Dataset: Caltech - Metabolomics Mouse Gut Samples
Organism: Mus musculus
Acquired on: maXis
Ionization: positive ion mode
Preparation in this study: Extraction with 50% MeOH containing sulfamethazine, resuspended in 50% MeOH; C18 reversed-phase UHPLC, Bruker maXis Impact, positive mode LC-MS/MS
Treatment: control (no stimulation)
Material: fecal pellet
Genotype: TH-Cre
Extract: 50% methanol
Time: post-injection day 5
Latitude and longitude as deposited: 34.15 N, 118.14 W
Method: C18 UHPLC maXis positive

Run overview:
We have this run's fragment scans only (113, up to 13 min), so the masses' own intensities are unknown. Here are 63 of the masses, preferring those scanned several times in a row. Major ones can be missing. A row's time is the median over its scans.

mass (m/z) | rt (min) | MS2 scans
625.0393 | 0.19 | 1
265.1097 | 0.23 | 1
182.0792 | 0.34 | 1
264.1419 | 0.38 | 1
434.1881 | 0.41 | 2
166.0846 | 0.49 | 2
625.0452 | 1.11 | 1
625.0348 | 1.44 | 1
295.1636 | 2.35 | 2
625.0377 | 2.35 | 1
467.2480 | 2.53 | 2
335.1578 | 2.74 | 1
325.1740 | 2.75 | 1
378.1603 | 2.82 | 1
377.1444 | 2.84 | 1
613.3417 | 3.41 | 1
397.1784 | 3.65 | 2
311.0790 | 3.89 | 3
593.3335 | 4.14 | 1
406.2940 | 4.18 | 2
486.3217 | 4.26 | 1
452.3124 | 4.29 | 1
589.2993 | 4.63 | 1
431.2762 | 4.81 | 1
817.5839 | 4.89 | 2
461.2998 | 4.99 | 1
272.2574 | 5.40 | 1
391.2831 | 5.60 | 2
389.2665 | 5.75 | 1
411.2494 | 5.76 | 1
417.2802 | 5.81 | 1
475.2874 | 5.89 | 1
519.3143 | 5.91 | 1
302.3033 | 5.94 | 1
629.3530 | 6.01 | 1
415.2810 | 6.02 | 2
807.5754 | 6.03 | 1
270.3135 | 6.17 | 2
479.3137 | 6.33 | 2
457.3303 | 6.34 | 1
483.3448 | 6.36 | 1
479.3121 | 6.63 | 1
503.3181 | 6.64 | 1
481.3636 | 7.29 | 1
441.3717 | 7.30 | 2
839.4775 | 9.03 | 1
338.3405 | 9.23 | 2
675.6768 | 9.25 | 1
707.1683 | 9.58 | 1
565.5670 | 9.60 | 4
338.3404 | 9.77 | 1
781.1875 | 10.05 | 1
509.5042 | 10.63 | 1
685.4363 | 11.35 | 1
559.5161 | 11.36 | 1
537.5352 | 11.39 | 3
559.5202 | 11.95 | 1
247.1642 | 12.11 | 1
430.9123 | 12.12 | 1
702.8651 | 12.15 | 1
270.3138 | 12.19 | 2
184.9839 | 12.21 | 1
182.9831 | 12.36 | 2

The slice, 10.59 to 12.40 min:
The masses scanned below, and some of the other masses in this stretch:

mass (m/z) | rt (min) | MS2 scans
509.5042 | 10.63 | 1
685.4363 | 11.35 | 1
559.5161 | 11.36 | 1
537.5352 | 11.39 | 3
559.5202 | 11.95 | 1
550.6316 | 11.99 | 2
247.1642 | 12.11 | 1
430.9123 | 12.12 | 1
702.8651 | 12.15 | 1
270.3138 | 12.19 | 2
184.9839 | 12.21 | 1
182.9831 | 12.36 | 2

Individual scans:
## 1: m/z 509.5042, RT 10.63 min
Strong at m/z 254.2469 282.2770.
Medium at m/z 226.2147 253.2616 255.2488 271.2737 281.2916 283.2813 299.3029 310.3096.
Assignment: Best ion formula, uncertain: C32H65N2O2+. A better scan would help confirm this.

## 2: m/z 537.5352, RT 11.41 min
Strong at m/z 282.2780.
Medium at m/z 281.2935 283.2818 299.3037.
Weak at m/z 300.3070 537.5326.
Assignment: Best ion formula, uncertain: C34H69N2O2+. A better scan would help confirm this.

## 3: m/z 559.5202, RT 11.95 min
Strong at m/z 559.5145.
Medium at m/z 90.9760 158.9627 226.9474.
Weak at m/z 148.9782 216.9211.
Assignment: Reads as inorganic or metal-containing ion. Estimated probability 0.65.

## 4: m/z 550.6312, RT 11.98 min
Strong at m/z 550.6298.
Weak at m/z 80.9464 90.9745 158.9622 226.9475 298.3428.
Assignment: Reads as inorganic or metal-containing ion. Estimated probability 0.80.

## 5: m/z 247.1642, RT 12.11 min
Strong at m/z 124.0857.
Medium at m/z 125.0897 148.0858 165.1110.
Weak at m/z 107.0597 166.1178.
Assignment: Best ion formula, uncertain: C12H19N6+. Estimated probability 0.74.
Peak formulas, by exact mass: 107.0597 = C6H7N2+ (C6H12N4 lost) | 124.0857 = C6H10N3+ (C6H9N3 lost) | 148.0858 = C8H10N3+ (C4H9N3 lost) | 165.1110 = C8H13N4+ (C4H6N2 lost)

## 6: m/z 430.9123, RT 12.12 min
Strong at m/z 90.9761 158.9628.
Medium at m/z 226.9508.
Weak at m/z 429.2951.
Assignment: Reads as salt cluster ion. Estimated probability 0.84.

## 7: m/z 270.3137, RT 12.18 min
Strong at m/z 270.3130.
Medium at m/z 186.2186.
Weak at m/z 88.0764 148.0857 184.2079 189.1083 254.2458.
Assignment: Composition C18H40N+; not identified further. A better scan would help confirm this.

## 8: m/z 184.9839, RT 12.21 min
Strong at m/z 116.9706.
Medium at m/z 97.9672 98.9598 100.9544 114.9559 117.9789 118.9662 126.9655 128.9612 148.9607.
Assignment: Reads as inorganic or metal-containing ion. Estimated probability 0.80.

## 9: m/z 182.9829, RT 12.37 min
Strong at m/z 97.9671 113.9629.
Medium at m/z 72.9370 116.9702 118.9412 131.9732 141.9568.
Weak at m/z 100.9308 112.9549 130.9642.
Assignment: Reads as inorganic or metal-containing ion. Estimated probability 0.80.

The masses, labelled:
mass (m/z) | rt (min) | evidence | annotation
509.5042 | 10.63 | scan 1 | tentatively C32H65N2O2+
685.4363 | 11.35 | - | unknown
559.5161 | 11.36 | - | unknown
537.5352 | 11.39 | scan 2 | tentatively C34H69N2O2+
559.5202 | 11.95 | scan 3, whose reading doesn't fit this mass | unknown
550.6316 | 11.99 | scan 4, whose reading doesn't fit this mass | unknown
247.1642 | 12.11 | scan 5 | tentatively C12H19N6+
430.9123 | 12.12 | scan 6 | probably a salt cluster ion
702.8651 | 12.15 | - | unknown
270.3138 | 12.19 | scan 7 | probably C18H40N+
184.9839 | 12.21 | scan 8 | probably an inorganic or metal-containing ion
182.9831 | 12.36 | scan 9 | probably an inorganic or metal-containing ion